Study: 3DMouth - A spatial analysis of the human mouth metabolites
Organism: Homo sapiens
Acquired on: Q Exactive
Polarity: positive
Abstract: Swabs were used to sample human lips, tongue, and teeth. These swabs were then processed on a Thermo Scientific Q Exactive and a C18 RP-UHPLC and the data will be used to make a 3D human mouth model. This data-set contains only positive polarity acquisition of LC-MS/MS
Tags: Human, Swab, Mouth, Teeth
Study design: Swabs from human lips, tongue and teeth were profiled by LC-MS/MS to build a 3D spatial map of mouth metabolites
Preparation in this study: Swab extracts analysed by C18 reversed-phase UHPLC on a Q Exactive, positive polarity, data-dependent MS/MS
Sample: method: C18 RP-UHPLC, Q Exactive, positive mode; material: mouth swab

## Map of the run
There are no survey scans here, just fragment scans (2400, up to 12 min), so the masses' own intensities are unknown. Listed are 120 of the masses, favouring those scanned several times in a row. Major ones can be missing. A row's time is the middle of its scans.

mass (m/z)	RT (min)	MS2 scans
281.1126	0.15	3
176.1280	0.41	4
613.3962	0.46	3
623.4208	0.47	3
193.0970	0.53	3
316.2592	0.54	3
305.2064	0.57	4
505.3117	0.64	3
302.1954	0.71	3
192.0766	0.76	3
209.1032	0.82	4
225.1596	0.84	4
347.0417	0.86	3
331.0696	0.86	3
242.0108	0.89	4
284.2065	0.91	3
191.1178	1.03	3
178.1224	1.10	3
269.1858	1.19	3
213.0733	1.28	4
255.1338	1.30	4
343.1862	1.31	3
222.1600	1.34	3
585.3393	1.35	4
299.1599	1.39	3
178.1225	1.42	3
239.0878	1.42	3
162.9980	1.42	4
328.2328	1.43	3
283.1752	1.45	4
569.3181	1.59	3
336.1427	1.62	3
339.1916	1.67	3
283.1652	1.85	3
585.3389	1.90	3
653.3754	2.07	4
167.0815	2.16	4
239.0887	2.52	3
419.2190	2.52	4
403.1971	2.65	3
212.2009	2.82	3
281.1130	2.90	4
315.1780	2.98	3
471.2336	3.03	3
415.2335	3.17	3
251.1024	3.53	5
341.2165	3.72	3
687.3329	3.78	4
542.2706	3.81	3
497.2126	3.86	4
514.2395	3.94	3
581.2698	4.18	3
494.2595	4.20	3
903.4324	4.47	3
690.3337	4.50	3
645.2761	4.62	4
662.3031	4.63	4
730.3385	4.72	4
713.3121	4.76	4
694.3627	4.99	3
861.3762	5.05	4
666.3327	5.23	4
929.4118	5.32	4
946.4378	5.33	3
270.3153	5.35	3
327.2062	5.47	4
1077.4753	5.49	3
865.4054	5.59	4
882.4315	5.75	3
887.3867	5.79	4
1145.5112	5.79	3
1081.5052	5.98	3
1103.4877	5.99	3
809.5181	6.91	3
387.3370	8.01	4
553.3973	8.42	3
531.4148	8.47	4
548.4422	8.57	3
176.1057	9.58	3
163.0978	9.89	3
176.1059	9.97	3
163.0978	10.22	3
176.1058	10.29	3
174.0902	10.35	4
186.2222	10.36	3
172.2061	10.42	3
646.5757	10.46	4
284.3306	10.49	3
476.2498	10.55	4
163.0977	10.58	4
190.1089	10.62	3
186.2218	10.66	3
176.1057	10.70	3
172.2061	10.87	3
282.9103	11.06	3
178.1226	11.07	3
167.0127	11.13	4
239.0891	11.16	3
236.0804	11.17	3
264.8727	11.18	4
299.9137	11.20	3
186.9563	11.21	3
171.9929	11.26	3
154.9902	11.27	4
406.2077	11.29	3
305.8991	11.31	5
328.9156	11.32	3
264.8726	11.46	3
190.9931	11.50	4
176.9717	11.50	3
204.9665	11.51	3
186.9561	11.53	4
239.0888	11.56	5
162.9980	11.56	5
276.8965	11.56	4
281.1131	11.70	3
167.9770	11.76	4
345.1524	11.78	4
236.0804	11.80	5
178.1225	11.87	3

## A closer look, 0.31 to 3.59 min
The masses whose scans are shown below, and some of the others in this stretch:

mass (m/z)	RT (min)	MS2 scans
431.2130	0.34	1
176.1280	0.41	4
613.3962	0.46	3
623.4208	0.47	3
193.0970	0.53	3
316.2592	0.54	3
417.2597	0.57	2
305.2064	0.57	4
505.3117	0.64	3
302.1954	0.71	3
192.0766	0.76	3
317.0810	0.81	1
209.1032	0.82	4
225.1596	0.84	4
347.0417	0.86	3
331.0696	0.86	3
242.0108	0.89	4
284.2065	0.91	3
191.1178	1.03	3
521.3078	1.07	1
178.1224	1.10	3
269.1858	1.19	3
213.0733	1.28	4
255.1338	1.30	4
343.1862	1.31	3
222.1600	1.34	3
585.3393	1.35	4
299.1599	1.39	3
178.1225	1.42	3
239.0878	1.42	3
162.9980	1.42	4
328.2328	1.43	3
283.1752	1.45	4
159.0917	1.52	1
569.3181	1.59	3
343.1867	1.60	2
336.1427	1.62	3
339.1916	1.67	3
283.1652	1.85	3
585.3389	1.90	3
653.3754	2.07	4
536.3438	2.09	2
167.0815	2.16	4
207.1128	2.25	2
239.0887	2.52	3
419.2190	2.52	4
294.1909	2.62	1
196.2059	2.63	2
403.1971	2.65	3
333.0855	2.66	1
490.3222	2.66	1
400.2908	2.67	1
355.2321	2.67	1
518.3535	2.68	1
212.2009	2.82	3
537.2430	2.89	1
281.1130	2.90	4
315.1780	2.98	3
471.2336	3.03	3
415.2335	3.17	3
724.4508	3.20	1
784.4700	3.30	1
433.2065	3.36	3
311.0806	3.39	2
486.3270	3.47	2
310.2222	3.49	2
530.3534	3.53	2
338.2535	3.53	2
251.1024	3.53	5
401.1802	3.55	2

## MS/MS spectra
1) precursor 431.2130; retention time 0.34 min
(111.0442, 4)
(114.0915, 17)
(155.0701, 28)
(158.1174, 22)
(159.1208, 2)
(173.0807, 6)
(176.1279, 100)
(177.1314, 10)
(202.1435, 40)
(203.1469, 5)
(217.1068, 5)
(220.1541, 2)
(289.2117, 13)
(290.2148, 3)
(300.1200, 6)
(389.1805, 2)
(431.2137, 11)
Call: Candidate ion formulas, none certain: C22H31N4O3S+, score 0.09.

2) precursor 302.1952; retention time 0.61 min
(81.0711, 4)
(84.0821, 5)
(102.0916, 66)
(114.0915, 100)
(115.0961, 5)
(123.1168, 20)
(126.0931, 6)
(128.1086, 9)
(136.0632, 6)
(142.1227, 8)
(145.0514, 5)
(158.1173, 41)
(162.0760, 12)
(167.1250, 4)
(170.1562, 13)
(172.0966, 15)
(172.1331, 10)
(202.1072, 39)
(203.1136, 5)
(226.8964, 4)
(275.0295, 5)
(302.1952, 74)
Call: C15H28NO5+; most likely C15H27NO5 as [M+H]+. No structure assigned. This scan alone may not settle the call.
Annotated peaks: 302.1952: C15H28NO5+ (precursor) | 202.1072: C9H16NO4+ | 172.1331: C9H18NO2+ | 172.0966: C8H14NO3+ | 162.0760: C6H12NO4+ | 158.1173: C8H16NO2+ | 145.0514: C6H9O4+ | 142.1227: C8H16NO+ | 128.1086: C7H14NO+ | 126.0931: C7H12NO+ | 123.1168: C9H15+ | 114.0915: C6H12NO+ | 102.0916: C5H12NO+ | 84.0821: C5H10N+ | 81.0711: C6H9+
Possible structures for C15H27NO5 [M+H]+ (probability): CC1(C)CC(O)CC(C)(C)N1CCOC(=O)CCC(=O)O (38%) | other (62%)

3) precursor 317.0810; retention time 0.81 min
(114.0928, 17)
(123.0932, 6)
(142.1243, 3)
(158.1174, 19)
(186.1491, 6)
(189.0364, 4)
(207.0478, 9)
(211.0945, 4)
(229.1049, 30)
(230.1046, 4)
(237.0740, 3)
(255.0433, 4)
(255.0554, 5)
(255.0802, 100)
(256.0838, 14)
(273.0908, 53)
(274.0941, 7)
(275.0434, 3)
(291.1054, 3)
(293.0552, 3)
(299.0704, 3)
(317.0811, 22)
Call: Precursor loses CO2 to 273.0908. Fragments with one fitting formula: 123.0932 C7H11N2+, 114.0928 C6H12NO+. Candidate ion formulas, none certain: C12H17N2O6S+, score 0.32.

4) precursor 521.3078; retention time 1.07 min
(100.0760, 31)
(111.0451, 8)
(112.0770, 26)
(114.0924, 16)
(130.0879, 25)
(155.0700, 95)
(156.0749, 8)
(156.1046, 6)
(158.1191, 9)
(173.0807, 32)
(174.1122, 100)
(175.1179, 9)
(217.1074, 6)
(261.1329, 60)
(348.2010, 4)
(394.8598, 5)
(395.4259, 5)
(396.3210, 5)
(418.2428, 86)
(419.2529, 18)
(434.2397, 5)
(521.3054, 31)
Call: Fragments with one fitting formula: 158.1191 C8H16NO2+, 130.0879 C6H12NO2+, 112.0770 C6H10NO+. Candidate ion formulas, none certain: C24H45N2O10+, score 0.13.

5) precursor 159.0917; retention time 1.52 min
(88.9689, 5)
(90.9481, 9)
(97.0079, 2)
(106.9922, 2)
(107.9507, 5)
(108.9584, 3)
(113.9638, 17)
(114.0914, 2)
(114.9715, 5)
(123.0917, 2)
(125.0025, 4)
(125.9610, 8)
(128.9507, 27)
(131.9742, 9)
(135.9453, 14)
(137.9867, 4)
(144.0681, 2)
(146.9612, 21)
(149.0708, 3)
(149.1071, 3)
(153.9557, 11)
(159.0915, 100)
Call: Ion formula probably C10H11N2+. The call may need more than this one scan.

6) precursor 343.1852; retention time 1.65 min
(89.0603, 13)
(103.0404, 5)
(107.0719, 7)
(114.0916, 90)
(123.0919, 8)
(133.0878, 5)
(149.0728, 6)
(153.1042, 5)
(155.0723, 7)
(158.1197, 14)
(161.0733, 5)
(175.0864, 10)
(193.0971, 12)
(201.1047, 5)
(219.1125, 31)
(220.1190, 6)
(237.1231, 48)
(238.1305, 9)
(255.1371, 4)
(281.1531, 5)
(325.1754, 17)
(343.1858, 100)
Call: Ion formula probably C16H27N2O6+.
Annotated peaks: 343.1858: C16H27N2O6+ (precursor) | 325.1754: C16H25N2O5+ (H2O lost) | 281.1531: C14H21N2O4+ (C2H6O2 lost) | 255.1371: C12H19N2O4+ (C4H8O2 lost) | 238.1305: C9H20NO6+ | 237.1231: C12H17N2O3+ | 220.1190: C9H18NO5+ | 193.0971: C10H13N2O2+ | 175.0864: C10H11N2O+ | 153.1042: C8H13N2O+ | 149.0728: C8H9N2O+ | 133.0878: C6H13O3+ | 123.0919: C7H11N2+ | 114.0916: C6H12NO+ | 107.0719: C4H11O3+ | 103.0404: C4H7O3+ | 89.0603: C4H9O2+

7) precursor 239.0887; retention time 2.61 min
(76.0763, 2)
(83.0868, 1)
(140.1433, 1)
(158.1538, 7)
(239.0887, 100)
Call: Composition C10H16NaO5+; not identified further. Another ion of the same compound would help confirm this.

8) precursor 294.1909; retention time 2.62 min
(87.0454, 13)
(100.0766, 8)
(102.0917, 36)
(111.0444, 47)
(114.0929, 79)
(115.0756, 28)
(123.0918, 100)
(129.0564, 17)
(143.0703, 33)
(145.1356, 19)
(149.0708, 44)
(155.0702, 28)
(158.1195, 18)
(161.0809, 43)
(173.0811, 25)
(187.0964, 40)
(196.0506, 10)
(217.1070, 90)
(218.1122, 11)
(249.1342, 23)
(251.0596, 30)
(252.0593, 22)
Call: Ion formula probably C13H28NO6+. This scan alone may not settle the call.
Annotated peaks: 249.1342: C11H21O6+ (C2H7N lost) | 217.1070: C10H17O5+ | 161.0809: C7H13O4+ | 158.1195: C8H16NO2+ | 143.0703: C7H11O3+ | 129.0564: C6H9O3+ | 115.0756: C6H11O2+ | 111.0444: C6H7O2+ | 87.0454: C4H7O2+

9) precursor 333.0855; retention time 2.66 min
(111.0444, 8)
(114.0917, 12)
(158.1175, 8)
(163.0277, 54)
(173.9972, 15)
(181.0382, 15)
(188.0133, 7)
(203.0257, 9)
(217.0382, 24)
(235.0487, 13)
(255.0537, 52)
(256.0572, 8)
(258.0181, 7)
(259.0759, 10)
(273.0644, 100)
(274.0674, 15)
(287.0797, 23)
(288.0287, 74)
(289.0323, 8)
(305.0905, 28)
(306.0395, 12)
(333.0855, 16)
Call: Precursor loses CO to 305.0905, C2H7N to 288.0287, CH2O2 to 287.0797, C2H4O2 to 273.0644. Candidate ion formulas, none certain: C12H18N2O7P+, score 0.31.

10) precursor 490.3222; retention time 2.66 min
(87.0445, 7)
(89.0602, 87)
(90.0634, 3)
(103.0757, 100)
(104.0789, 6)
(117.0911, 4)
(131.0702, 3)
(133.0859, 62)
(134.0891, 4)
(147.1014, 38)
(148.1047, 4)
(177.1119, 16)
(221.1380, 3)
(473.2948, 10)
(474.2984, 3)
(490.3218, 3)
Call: Likely COCCOCCOCCOCCOCCOCCOCCOCCOCCOCCO (C21H44O11, [M+NH4]+). Class: Organooxygen compounds.
Annotated peaks: 490.3218: C21H48NO11+ (precursor) | 473.2948: C21H45O11+ (NH3 lost) | 177.1119: C8H17O4+ | 147.1014: C7H15O3+ from *CCOCCOCCOC | 133.0859: C6H13O3+ | 103.0757: C5H11O2+ from *CCOCCOC | 89.0602: C4H9O2+ | 87.0445: C4H7O2+
Possible structures for C21H44O11 [M+NH4]+ (probability): COCCOCCOCCOCCOCCOCCOCCOCCOCCOCCO (75%) | other (25%)

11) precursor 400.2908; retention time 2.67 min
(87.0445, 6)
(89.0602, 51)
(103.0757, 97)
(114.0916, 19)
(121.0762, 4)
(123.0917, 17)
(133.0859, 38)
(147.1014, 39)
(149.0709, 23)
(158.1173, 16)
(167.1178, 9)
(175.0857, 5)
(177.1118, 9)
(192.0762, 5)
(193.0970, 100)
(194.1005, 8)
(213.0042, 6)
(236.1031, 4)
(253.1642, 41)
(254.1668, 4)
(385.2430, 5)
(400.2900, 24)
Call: Ion formula probably C18H42NO8+. The call may need more than this one scan.
Annotated peaks: 400.2900: C18H42NO8+ (precursor) | 253.1642: C11H25O6+ | 177.1118: C8H17O4+ | 158.1173: C8H16NO2+ | 147.1014: C7H15O3+ | 133.0859: C6H13O3+ | 103.0757: C5H11O2+ | 89.0602: C4H9O2+ | 87.0445: C4H7O2+

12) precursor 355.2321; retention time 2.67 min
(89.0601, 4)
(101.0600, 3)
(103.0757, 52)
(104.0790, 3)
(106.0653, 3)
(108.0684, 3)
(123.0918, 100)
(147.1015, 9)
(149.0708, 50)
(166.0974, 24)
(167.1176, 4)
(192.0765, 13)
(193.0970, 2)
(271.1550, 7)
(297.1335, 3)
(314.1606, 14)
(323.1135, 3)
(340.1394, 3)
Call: Composition C16H35O8+; not identified further. Much of the strong signal is not assigned to this ion.

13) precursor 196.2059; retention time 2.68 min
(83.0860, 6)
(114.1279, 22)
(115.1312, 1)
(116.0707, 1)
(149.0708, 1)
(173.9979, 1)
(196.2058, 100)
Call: Likely N,N-Dicyclohexylmethylamine, CN(C1CCCCC1)C1CCCCC1 (C13H25N, [M+H]+). Class: Organonitrogen compounds.
Annotated peaks: 196.2058: C13H26N+ (precursor) | 114.1279: C7H16N+ from *N(C)C1CCCCC1 | 83.0860: C6H11+ from *C1CCCCC1
Possible structures for C13H25N [M+H]+ (probability): N,N-Dicyclohexylmethylamine, CN(C1CCCCC1)C1CCCCC1 (88%) | N-hept-6-enylcyclohexanamine, C=CCCCCCNC1CCCCC1 (5%) | other (7%)

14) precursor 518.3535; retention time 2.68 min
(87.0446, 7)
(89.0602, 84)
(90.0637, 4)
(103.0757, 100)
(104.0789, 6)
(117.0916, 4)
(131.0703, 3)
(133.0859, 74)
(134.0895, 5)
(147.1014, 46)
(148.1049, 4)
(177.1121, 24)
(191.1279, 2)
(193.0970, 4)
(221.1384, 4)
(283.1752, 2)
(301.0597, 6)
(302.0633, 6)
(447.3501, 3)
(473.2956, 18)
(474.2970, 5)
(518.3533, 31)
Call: Precursor loses C2H7N to 473.2956. Fragments with one fitting formula: 89.0602 C4H9O2+, 87.0446 C4H7O2+. Often a marker: 89.0602 (polyethylene glycol unit); isomers are possible.

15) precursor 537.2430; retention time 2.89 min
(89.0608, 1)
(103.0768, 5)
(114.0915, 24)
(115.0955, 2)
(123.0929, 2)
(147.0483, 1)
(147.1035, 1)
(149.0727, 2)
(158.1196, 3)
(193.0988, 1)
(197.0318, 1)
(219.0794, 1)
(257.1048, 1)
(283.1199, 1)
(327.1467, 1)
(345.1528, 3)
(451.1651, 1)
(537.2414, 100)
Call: Fragments with one fitting formula: 123.0929 C7H11N2+, 103.0768 C5H11O2+.

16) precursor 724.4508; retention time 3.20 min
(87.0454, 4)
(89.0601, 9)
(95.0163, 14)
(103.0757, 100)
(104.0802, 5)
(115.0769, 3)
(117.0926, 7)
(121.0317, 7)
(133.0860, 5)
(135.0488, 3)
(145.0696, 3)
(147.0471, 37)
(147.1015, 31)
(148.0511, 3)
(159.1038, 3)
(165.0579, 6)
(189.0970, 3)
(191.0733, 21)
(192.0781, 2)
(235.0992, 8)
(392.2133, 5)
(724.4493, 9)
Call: Fragments with one fitting formula: 117.0926 C6H13O2+, 89.0601 C4H9O2+.

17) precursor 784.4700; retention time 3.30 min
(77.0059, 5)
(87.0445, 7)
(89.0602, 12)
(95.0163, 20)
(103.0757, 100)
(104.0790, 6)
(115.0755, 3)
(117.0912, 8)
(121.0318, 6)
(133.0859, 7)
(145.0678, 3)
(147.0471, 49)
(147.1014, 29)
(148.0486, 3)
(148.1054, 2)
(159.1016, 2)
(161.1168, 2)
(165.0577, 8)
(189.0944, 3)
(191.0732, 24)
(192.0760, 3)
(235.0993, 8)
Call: Fragments with one fitting formula: 89.0602 C4H9O2+, 87.0445 C4H7O2+.

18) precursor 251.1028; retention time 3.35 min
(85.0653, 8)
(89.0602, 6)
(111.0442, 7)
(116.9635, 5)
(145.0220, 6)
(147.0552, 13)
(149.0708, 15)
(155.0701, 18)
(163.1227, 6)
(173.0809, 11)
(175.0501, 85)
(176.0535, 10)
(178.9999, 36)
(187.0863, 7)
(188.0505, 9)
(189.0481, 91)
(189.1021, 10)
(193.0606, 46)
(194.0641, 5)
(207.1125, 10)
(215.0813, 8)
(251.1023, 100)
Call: C12H15N2O4+; most likely C12H14N2O4 as [M+H]+. No structure assigned.
Annotated peaks: 251.1023: C12H15N2O4+ (precursor) | 215.0813: C12H11N2O2+ (2 H2O lost) | 207.1125: C11H15N2O2+ (CO2 lost) | 193.0606: C9H9N2O3+ (C3H6O lost) | 189.1021: C11H13N2O+ (CH2O3 lost) | 187.0863: C11H11N2O+ (CH2O2 + H2O lost) | 175.0501: C9H7N2O2+ (C3H8O2 lost) | 173.0809: C8H13O4+ (C4H2N2 lost) | 163.1227: C10H15N2+ (C2O4 lost) | 149.0708: C8H9N2O+ | 147.0552: C8H7N2O+ | 111.0442: C6H7O2+ | 89.0602: C4H9O2+ | 85.0653: C5H9O+

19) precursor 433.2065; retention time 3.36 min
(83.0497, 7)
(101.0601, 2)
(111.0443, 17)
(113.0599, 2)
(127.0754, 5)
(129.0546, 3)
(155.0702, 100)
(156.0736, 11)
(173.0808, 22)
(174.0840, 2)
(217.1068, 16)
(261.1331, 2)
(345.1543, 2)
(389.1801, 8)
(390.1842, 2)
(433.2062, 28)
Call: Tentatively 1,4,7,14,17,20-hexaoxacyclohexacosane-8,13,21,26-tetrone, O=C1CCCCC(=O)OCCOCCOC(=O)CCCCC(=O)OCCOCCO1 or a related isomer (C20H32O10, [M+H]+). Class: Carboxylic acids and derivatives.
Annotated peaks: 433.2062: C20H33O10+ (precursor) | 389.1801: C18H29O9+ (C2H4O lost) | 217.1068: C10H17O5+ | 173.0808: C8H13O4+ | 127.0754: C7H11O2+ | 111.0443: C6H7O2+ | 83.0497: C5H7O+
Possible structures for C20H32O10 [M+H]+ (probability): 1,4,7,14,17,20-hexaoxacyclohexacosane-8,13,21,26-tetrone, O=C1CCCCC(=O)OCCOCCOC(=O)CCCCC(=O)OCCOCCO1 (39%) | other (61%)

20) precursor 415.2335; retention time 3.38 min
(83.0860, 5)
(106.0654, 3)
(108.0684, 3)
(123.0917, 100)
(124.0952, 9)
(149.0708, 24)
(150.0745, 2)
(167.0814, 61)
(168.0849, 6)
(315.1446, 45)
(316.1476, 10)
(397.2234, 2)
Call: Ion formula probably C22H31N4O4+.
Annotated peaks: 315.1446: C16H19N4O3+ | 167.0814: C8H11N2O2+ | 149.0708: C8H9N2O+ | 123.0917: C7H11N2+ | 83.0860: C6H11+

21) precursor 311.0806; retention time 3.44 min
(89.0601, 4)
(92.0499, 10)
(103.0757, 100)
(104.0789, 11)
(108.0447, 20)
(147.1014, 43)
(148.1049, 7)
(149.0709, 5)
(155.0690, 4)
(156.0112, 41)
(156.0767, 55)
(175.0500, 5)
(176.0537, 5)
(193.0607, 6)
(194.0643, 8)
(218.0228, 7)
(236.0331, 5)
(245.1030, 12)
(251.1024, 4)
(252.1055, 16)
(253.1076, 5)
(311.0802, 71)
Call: Tentatively Sulfadimethoxine, COc1cc(NS(=O)(=O)c2ccc(N)cc2)nc(OC)n1 or a related isomer (C12H14N4O4S, [M+H]+). Class: Benzene and substituted derivatives.
Annotated peaks: 311.0802: C12H15N4O4S+ (precursor) | 251.1024: C12H15N2O4+ (N2S lost) | 245.1030: C12H13N4O2+ (H2O2S lost) | 218.0228: C6H8N3O4S+ (C6H7N lost) | 194.0643: C10H12NOS+ | 193.0607: C9H9N2O3+ | 176.0537: C10H10NS+ | 175.0500: C9H7N2O2+ | 156.0767: C6H10N3O2+ | 156.0112: C6H6NO2S+ | 149.0709: C8H9N2O+ | 108.0447: C6H6NO+ | 103.0757: C5H11O2+ | 92.0499: C6H6N+ | 89.0601: C4H9O2+
Possible structures for C12H14N4O4S [M+H]+ (probability): Sulfadimethoxine, COc1cc(NS(=O)(=O)c2ccc(N)cc2)nc(OC)n1 (6%) | sulphamoprine, COc1cc(OC)nc(NS(=O)(=O)c2ccc(N)cc2)n1 (4%) | other (90%)

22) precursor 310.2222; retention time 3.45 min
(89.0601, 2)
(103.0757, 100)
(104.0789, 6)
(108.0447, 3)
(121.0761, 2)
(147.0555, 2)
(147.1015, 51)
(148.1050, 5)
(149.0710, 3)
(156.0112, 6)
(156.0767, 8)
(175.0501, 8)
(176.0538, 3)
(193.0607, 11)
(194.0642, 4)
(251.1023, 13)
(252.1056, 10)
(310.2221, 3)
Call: Candidate ion formulas, none certain: C14H32NO6+, score 0.19.

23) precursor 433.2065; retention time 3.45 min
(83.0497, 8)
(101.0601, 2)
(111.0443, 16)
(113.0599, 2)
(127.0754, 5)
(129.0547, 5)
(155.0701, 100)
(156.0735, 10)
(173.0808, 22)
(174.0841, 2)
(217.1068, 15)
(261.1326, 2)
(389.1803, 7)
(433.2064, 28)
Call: Tentatively 1,4,7,14,17,20-hexaoxacyclohexacosane-8,13,21,26-tetrone, O=C1CCCCC(=O)OCCOCCOC(=O)CCCCC(=O)OCCOCCO1 or a related isomer (C20H32O10, [M+H]+). Class: Carboxylic acids and derivatives.
Annotated peaks: 433.2064: C20H33O10+ (precursor) | 389.1803: C18H29O9+ (C2H4O lost) | 217.1068: C10H17O5+ | 173.0808: C8H13O4+ | 129.0547: C6H9O3+ | 127.0754: C7H11O2+ | 111.0443: C6H7O2+ | 83.0497: C5H7O+
Possible structures for C20H32O10 [M+H]+ (probability): 1,4,7,14,17,20-hexaoxacyclohexacosane-8,13,21,26-tetrone, O=C1CCCCC(=O)OCCOCCOC(=O)CCCCC(=O)OCCOCCO1 (39%) | other (61%)

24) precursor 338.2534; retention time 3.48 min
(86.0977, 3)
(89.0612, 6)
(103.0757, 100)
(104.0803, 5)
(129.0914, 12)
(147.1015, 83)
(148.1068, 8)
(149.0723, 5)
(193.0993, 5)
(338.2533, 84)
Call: Ion formula probably C16H36NO6+.
Annotated peaks: 338.2533: C16H36NO6+ (precursor) | 147.1015: C7H15O3+ | 129.0914: C7H13O2+ | 103.0757: C5H11O2+ | 89.0612: C4H9O2+

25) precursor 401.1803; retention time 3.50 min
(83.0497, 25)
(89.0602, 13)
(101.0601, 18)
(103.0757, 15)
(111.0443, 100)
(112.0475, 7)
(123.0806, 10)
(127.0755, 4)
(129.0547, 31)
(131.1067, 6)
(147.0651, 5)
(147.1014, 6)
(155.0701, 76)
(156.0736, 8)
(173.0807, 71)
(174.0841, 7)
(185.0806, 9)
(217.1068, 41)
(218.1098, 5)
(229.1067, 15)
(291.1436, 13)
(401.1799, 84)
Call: Likely magnesium adduct ion: MgC13H33N2O8S+.

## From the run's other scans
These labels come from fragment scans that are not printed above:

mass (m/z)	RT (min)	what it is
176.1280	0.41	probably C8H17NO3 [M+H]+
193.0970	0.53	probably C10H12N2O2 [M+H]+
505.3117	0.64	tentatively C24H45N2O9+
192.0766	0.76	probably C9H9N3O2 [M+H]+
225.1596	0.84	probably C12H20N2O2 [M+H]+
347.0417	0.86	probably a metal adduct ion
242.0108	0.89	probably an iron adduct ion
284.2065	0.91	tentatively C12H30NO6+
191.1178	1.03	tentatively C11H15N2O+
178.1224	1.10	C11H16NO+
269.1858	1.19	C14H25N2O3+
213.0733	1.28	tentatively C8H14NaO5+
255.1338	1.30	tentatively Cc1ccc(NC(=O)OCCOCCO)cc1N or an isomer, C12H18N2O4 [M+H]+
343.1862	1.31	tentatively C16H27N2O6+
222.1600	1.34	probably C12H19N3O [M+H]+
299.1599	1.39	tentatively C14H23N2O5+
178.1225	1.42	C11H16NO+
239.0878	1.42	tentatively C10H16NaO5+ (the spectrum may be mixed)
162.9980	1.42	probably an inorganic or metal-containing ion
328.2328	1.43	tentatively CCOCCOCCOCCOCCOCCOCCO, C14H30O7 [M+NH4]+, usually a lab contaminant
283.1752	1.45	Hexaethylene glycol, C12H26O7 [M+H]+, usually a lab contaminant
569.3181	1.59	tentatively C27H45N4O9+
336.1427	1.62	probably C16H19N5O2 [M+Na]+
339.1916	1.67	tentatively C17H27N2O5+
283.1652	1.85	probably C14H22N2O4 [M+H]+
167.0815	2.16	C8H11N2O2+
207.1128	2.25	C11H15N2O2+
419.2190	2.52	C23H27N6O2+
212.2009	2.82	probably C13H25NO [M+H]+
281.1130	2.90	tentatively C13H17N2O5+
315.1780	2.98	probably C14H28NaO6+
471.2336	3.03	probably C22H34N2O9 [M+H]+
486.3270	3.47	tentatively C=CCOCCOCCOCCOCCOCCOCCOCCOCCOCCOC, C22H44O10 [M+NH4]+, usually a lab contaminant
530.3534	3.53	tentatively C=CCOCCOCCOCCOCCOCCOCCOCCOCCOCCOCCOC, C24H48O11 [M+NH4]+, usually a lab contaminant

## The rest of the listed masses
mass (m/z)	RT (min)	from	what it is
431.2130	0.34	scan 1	unlabelled
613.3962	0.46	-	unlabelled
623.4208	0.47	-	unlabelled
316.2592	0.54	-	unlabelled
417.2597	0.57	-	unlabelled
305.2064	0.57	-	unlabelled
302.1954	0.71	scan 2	probably C15H27NO5 [M+H]+
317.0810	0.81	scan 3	unlabelled
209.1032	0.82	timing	probably [M+NH4]+ of the molecule that gives 192.0766 (C9H9N3O2)
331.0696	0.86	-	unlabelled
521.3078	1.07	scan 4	unlabelled
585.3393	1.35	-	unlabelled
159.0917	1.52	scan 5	tentatively C10H11N2+
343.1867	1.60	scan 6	tentatively C16H27N2O6+
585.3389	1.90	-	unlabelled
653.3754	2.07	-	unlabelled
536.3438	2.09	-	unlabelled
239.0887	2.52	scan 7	probably C10H16NaO5+
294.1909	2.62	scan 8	tentatively C13H28NO6+
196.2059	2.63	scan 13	likely N,N-Dicyclohexylmethylamine, C13H25N [M+H]+, usually a lab contaminant
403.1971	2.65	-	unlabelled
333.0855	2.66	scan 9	unlabelled
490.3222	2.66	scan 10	likely COCCOCCOCCOCCOCCOCCOCCOCCOCCOCCO, C21H44O11 [M+NH4]+, usually a lab contaminant
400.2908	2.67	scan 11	tentatively C18H42NO8+
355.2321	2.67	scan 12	probably C16H35O8+ (the spectrum may be mixed)
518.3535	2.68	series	probably a PEG-type polymer or detergent, one of a series with steps of C2H4O
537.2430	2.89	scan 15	unlabelled
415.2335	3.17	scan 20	tentatively C22H31N4O4+
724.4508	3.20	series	probably a PEG-type polymer or detergent, one of a series with steps of C2H4O
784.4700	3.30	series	probably a PEG-type polymer or detergent, one of a series with steps of C2H4O
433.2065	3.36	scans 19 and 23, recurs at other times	tentatively 1,4,7,14,17,20-hexaoxacyclohexacosane-8,13,21,26-tetrone or an isomer, C20H32O10 [M+H]+, usually a lab contaminant (perhaps background, or a peak's tail)
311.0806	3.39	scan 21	tentatively Sulfadimethoxine or an isomer, C12H14N4O4S [M+H]+, often an added standard
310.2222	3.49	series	probably a PEG-type polymer or detergent, one of a series with steps of C2H4O
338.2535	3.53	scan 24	tentatively C16H36NO6+, in a PEG-type series, so probably a contaminant
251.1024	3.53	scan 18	probably C12H14N2O4 [M+H]+
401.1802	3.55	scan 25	probably a magnesium adduct ion

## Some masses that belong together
- At 0.76 min, 2 masses probably come from one molecule, C9H9N3O2: 192.0766 [M+H]+ and 209.1032 [M+NH4]+.